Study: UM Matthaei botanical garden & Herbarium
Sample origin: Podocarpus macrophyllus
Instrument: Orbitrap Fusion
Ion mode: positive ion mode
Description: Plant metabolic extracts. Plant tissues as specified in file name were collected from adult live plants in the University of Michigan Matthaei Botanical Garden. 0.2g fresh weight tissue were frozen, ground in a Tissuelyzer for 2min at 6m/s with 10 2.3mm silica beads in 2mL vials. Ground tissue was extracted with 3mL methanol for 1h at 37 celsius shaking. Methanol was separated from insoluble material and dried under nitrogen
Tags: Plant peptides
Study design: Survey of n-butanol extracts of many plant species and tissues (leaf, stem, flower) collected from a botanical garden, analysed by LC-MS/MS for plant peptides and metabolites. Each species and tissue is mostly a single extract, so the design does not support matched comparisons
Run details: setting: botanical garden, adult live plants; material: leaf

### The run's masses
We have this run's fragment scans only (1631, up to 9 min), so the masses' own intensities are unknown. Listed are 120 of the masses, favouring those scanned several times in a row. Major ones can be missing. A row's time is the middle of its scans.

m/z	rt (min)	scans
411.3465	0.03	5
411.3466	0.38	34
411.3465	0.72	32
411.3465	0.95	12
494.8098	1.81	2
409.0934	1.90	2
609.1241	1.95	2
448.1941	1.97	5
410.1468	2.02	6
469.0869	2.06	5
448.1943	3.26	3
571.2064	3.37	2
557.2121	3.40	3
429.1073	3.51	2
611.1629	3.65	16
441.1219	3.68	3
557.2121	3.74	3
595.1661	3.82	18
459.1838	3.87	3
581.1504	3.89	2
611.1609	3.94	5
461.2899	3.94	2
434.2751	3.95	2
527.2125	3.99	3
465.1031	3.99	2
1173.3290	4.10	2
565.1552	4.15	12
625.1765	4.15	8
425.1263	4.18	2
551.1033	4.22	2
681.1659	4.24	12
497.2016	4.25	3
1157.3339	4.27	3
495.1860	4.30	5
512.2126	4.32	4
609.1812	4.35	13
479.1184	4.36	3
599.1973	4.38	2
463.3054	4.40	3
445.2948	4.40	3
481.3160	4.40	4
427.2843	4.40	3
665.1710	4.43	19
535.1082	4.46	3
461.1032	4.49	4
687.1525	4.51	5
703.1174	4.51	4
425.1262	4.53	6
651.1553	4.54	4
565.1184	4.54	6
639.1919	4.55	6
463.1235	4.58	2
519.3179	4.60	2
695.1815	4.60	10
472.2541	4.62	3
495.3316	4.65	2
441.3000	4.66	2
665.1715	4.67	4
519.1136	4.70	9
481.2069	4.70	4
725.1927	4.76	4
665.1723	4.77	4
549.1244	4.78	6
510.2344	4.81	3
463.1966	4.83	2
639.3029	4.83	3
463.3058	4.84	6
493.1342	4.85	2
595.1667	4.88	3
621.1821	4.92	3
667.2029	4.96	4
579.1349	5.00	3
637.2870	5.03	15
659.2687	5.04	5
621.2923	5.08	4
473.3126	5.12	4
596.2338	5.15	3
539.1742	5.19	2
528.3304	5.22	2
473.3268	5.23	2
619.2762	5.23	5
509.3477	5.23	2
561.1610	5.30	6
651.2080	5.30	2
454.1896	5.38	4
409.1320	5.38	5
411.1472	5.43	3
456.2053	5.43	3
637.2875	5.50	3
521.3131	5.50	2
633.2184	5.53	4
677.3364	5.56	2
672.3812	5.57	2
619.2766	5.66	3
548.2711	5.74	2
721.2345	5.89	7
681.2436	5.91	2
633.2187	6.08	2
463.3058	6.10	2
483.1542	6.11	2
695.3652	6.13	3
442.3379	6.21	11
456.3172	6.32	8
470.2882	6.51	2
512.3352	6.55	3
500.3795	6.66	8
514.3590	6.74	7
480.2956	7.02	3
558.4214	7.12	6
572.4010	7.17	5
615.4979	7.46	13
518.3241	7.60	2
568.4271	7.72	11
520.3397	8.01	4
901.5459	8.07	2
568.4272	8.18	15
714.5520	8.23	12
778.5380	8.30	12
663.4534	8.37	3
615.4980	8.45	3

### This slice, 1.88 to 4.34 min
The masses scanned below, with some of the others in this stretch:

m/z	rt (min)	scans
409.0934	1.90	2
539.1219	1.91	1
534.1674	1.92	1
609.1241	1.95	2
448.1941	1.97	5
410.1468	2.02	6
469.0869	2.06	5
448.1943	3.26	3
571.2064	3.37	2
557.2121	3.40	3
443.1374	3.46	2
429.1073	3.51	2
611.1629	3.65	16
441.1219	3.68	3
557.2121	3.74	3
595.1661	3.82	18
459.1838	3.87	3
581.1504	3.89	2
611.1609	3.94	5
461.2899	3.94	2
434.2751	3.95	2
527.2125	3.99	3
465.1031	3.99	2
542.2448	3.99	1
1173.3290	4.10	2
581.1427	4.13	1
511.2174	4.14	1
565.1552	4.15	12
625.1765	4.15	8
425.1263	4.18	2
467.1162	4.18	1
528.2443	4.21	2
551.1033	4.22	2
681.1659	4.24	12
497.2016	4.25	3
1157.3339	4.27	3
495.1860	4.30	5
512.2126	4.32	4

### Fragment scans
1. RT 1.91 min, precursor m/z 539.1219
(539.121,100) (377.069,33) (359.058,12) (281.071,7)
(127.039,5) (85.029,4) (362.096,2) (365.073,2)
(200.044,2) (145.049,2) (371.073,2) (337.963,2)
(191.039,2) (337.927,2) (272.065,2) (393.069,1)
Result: Likely formula C18H28O17 ([M+Na]+, ion C18H28NaO17+). Another ion of the same compound would help confirm this.
Fragment ions:
  539.121 precursor
  377.069 C12H18NaO12+ (loss of C6H10O5)
  365.073 C13H17O12+ (loss of C5H11NaO5)
  359.058 C12H16NaO11+ (loss of C6H12O6)
  145.049 C6H9O4+
  127.039 C6H7O3+
  85.029 C4H5O2+

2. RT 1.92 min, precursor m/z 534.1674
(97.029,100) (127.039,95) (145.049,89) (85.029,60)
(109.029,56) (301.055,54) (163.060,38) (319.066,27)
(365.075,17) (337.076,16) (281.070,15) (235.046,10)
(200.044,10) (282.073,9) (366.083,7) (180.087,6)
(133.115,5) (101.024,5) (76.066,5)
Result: Comes out with scan 1, and the two masses fit one molecule, C18H28O17, as [M+Na]+ there and [M+NH4]+ here. So this ion is probably C18H32NO17+.
Ranked candidates for C18H28O17 [M+NH4]+:
  O=C(O)CC(O)(CC(=O)OCC1OC(OC2(CO)OC(CO)C(O)C2O)C(O)C(O)C1O)C(=O)O: 13%
  O=C(O)CC(O)(CC(=O)OC1C(O)C(CO)OC1(CO)OC1OC(CO)C(O)C(O)C1O)C(=O)O: 6%
  O=C(O)CC(O)(CC(=O)OC1C(OC2C(CO)OC(O)C(O)C2O)OC(CO)C(O)C1O)C(=O)O: 5%
  O=C(O)CC(O)(CC(=O)OCC1(OC2OC(CO)C(O)C(O)C2O)OC(CO)C(O)C1O)C(=O)O: 5%
  O=C(O)CC(O)(CC(=O)OC1C(O)C(CO)OC(OC2OC(CO)C(O)C(O)C2O)C1O)C(=O)O: 5%
  other: 66%
Fragment ions:
  235.046 C8H11O8+
  180.087 C6H14NO5+
  163.060 C6H11O5+
  145.049 C6H9O4+
  127.039 C6H7O3+
  109.029 C6H5O2+
  101.024 C4H5O3+
  97.029 C5H5O2+
  85.029 C4H5O2+

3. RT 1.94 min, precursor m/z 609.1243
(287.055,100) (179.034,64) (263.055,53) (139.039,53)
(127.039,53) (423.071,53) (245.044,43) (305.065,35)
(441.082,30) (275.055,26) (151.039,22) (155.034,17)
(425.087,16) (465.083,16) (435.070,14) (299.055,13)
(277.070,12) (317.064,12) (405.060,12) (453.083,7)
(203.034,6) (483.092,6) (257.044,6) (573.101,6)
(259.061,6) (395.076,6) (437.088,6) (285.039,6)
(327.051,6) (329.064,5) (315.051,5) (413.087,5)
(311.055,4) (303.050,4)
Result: Ion formula C30H25O14+; adduct and structure open. Likely class: Flavonoids.
Fragment ions:
  483.092 C24H19O11+ (loss of C6H6O3)
  465.083 C24H17O10+ (loss of C6H8O4)
  453.083 C23H17O10+ (loss of C7H8O4)
  441.082 C22H17O10+ (loss of C8H8O4)
  437.088 C23H17O9+ (loss of C7H8O5)
  425.087 C22H17O9+ (loss of C8H8O5)
  423.071 C22H15O9+ (loss of C8H10O5)
  413.087 C21H17O9+ (loss of C9H8O5)
  405.060 C22H13O8+
  395.076 C21H15O8+
  327.051 C17H11O7+
  315.051 C16H11O7+
  311.055 C17H11O6+
  305.065 C15H13O7+
  303.050 C15H11O7+
  299.055 C16H11O6+
  287.055 C15H11O6+
  277.070 C14H13O6+
  275.055 C14H11O6+
  263.055 C13H11O6+
  259.061 C14H11O5+
  257.044 C14H9O5+
  245.044 C13H9O5+
  203.034 C11H7O4+
  179.034 C9H7O4+
  155.034 C7H7O4+
  151.039 C8H7O3+
  139.039 C7H7O3+
  127.039 C6H7O3+

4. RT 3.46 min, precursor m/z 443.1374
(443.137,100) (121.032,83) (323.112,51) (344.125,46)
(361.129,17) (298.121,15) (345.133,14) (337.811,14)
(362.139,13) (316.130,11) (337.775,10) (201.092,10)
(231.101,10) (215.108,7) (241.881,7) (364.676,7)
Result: Likely formula C20H26O9S ([M+H]+, ion C20H27O9S+).
Fragment ions:
  443.137 precursor
  361.129 C19H21O7+
  344.125 C19H20O6+•
  316.130 C18H20O5+•
  298.121 C18H18O4+•
  201.092 C13H13O2+
  121.032 C4H9O2S+

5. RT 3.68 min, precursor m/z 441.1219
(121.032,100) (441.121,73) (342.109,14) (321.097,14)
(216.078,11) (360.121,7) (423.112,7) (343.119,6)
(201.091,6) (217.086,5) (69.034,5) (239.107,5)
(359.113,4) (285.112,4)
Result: Likely formula C20H24O9S ([M+H]+, ion C20H25O9S+). Likely class: Naphthopyrans.
Ranked candidates for C20H24O9S [M+H]+:
  C[S+]([O-])CC(C)(O)C1OC(=O)C=C2C3(C)C4OC4C(O)C4(C)C(=O)OC(C43)C3OC231: 16%
  other: 84%
Fragment ions:
  441.121 precursor
  423.112 C20H23O8S+ (loss of H2O)
  359.113 C19H19O7+
  343.119 C19H19O6+
  321.097 C16H17O7+ (loss of C4H8O2S)
  285.112 C17H17O4+ (loss of C3H8O5S)
  239.107 C16H15O2+
  217.086 C13H13O3+
  216.078 C13H12O3+•
  201.091 C13H13O2+
  121.032 C4H9O2S+
  69.034 C4H5O+

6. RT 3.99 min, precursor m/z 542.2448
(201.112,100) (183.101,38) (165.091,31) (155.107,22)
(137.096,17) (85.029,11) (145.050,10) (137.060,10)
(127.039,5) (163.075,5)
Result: Likely formula C22H36O14 ([M+NH4]+, ion C22H40NO14+).
Fragment ions:
  201.112 C10H17O4+
  183.101 C10H15O3+
  165.091 C10H13O2+
  163.075 C10H11O2+
  155.107 C9H15O2+
  145.050 C6H9O4+
  137.096 C9H13O+
  137.060 C8H9O2+
  127.039 C6H7O3+
  85.029 C4H5O2+

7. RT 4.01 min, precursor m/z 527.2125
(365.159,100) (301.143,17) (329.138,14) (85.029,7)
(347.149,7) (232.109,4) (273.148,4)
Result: Likely formula C25H34O12 ([M+H]+, ion C25H35O12+).
Fragment ions:
  365.159 C19H25O7+ (loss of C6H10O5)
  347.149 C19H23O6+ (loss of C6H12O6)
  329.138 C19H21O5+ (loss of C6H14O7)
  301.143 C18H21O4+
  85.029 C4H5O2+

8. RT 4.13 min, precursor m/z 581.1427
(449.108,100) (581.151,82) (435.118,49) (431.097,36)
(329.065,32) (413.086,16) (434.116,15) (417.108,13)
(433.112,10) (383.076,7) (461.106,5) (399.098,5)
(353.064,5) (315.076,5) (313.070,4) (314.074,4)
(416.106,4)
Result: Tentative formulas, best first: C25H29N2O12S+, score 0.08. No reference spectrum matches.

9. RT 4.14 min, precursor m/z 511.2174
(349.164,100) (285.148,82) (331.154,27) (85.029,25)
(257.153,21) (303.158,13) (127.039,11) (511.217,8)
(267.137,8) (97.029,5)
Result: Likely formula C25H34O11 ([M+H]+, ion C25H35O11+).
Fragment ions:
  511.217 precursor
  349.164 C19H25O6+ (loss of C6H10O5)
  331.154 C19H23O5+ (loss of C6H12O6)
  285.148 C18H21O3+
  267.137 C18H19O2+
  257.153 C17H21O2+
  127.039 C6H7O3+
  97.029 C5H5O2+
  85.029 C4H5O2+

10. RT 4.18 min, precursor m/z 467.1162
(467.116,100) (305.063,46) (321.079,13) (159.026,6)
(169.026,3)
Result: Tentative composition C19H24NaO12+.
Fragment ions:
  467.116 precursor
  321.079 C10H18NaO10+ (loss of C9H6O2)
  305.063 C13H14NaO7+ (loss of C6H10O5)
  169.026 C9H6NaO2+
  159.026 C4H8NaO5+

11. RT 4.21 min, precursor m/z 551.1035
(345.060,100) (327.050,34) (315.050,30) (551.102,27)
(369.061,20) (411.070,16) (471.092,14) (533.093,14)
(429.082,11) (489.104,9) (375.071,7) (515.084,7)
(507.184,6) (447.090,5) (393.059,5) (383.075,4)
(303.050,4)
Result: Likely formula C24H22O15 ([M+H]+, ion C24H23O15+). Likely class: Flavonoids.
Fragment ions:
  551.102 precursor
  533.093 C24H21O14+ (loss of H2O)
  515.084 C24H19O13+ (loss of 2 H2O)
  489.104 C23H21O12+ (loss of CH2O3)
  471.092 C23H19O11+ (loss of CH4O4)
  429.082 C21H17O10+ (loss of C3H6O5)
  375.071 C18H15O9+ (loss of C6H8O6)
  369.061 C19H13O8+ (loss of C5H10O7)
  345.060 C17H13O8+
  327.050 C17H11O7+
  315.050 C16H11O7+
  303.050 C15H11O7+

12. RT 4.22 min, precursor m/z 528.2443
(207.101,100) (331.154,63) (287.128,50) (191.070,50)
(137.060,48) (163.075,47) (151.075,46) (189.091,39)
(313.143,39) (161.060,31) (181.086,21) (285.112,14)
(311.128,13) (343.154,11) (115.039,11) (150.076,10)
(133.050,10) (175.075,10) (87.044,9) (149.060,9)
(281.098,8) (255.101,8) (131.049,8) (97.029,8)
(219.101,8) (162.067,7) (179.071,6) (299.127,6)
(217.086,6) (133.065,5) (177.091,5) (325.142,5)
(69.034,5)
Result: Likely formula C25H34O11 ([M+NH4]+, ion C25H38NO11+).
Fragment ions:
  331.154 C19H23O5+ (loss of C6H15NO6)
  287.128 C17H19O4+
  285.112 C17H17O4+
  219.101 C13H15O3+
  217.086 C13H13O3+
  207.101 C12H15O3+
  191.070 C11H11O3+
  189.091 C12H13O2+
  181.086 C10H13O3+
  179.071 C10H11O3+
  177.091 C11H13O2+
  175.075 C11H11O2+
  163.075 C10H11O2+
  161.060 C10H9O2+
  151.075 C9H11O2+
  150.076 C5H12NO4+
  149.060 C9H9O2+
  137.060 C8H9O2+
  133.065 C9H9O+
  133.050 C5H9O4+
  131.049 C9H7O+
  115.039 C5H7O3+
  97.029 C5H5O2+
  87.044 C4H7O2+
  69.034 C4H5O+

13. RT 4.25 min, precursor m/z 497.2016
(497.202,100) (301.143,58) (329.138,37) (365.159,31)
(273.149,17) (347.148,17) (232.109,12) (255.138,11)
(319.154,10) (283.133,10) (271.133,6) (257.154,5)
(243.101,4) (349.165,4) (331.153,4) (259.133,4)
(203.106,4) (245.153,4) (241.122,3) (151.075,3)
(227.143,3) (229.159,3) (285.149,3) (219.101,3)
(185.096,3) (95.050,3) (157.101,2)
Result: Likely formula C24H32O11 ([M+H]+, ion C24H33O11+).
Fragment ions:
  497.202 precursor
  365.159 C19H25O7+ (loss of C5H8O4)
  349.165 C19H25O6+ (loss of C5H8O5)
  347.148 C19H23O6+ (loss of C5H10O5)
  329.138 C19H21O5+ (loss of C5H12O6)
  319.154 C18H23O5+ (loss of C6H10O6)
  301.143 C18H21O4+ (loss of C6H12O7)
  285.149 C18H21O3+
  283.133 C18H19O3+
  273.149 C17H21O3+
  271.133 C17H19O3+
  259.133 C16H19O3+
  257.154 C17H21O2+
  255.138 C17H19O2+
  245.153 C16H21O2+
  243.101 C15H15O3+
  241.122 C16H17O2+
  232.109 C14H16O3+•
  229.159 C16H21O+
  227.143 C16H19O+
  219.101 C13H15O3+
  185.096 C13H13O+
  157.101 C12H13+
  151.075 C9H11O2+
  95.050 C6H7O+

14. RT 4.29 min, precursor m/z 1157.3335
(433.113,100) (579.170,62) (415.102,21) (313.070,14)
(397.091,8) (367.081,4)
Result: Ion formula C54H61O28+; adduct and structure open. Likely class: Flavonoids.
Fragment ions:
  433.113 C21H21O10+
  415.102 C21H19O9+
  367.081 C20H15O7+
  313.070 C17H13O6+

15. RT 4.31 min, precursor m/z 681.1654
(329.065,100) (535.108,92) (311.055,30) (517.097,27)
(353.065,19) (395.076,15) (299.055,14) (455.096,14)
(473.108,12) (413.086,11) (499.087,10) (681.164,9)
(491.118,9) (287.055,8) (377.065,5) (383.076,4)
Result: Likely formula C30H32O18 ([M+H]+, ion C30H33O18+). Likely class: Flavonoids.
Ranked candidates for C30H32O18 [M+H]+:
  CC1OC(OC2C(c3c(O)cc(O)c4c(=O)cc(-c5ccc(O)c(O)c5)oc34)OC(COC(=O)CC(=O)O)C(O)C2O)C(O)C(O)C1O (in silico): 14%
  other: 86%
Fragment ions:
  681.164 precursor
  535.108 C24H23O14+ (loss of C6H10O4)
  517.097 C24H21O13+ (loss of C6H12O5)
  499.087 C24H19O12+ (loss of C6H14O6)
  491.118 C23H23O12+ (loss of C7H10O6)
  473.108 C23H21O11+
  413.086 C21H17O9+
  395.076 C21H15O8+
  383.076 C20H15O8+
  353.065 C19H13O7+
  329.065 C17H13O7+
  311.055 C17H11O6+
  299.055 C16H11O6+
  287.055 C15H11O6+

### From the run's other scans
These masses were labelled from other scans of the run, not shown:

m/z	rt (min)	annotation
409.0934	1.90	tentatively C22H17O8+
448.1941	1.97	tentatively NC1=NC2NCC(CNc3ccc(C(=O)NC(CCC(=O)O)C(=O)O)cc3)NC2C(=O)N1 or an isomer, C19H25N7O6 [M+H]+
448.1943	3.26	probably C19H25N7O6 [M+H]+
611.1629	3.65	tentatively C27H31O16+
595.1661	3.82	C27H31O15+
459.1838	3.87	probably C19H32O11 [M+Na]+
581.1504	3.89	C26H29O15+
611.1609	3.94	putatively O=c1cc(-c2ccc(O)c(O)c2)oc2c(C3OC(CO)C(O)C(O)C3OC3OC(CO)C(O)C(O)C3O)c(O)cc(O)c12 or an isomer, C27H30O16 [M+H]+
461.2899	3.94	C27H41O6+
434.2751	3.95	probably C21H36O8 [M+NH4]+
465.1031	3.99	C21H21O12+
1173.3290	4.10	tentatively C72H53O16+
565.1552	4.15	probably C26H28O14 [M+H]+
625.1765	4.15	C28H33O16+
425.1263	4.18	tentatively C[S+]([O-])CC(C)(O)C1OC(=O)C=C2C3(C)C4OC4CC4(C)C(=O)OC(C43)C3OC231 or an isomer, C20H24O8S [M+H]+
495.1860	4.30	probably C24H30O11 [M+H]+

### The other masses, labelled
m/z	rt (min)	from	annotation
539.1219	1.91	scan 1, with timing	probably [M+Na]+ of the molecule that gives 534.1674 (C18H28O17)
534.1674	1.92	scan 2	probably C18H28O17 [M+NH4]+
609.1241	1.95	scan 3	C30H25O14+
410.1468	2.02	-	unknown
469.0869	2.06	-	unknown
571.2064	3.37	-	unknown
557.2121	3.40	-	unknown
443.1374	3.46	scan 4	probably C20H26O9S [M+H]+
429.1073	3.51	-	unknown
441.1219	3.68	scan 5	probably C20H24O9S [M+H]+
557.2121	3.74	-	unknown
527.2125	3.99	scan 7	probably C25H34O12 [M+H]+
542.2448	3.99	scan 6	probably C22H36O14 [M+NH4]+
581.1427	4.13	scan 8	unknown
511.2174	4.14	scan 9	probably C25H34O11 [M+H]+
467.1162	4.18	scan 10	tentatively C19H24NaO12+
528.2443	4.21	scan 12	probably C25H34O11 [M+NH4]+
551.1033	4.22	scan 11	probably C24H22O15 [M+H]+
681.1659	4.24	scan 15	probably C30H32O18 [M+H]+
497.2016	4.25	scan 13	probably C24H32O11 [M+H]+
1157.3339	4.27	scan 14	C54H61O28+
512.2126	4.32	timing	probably [M+NH4]+ of the molecule that gives 495.1860 (C24H30O11)

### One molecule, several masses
- At 1.92 min, 2 masses probably come from one molecule, C18H28O17: 534.1674 [M+NH4]+ and 539.1219 [M+Na]+.
- At 4.30 min, 2 masses probably come from one molecule, C24H30O11: 495.1860 [M+H]+ and 512.2126 [M+NH4]+.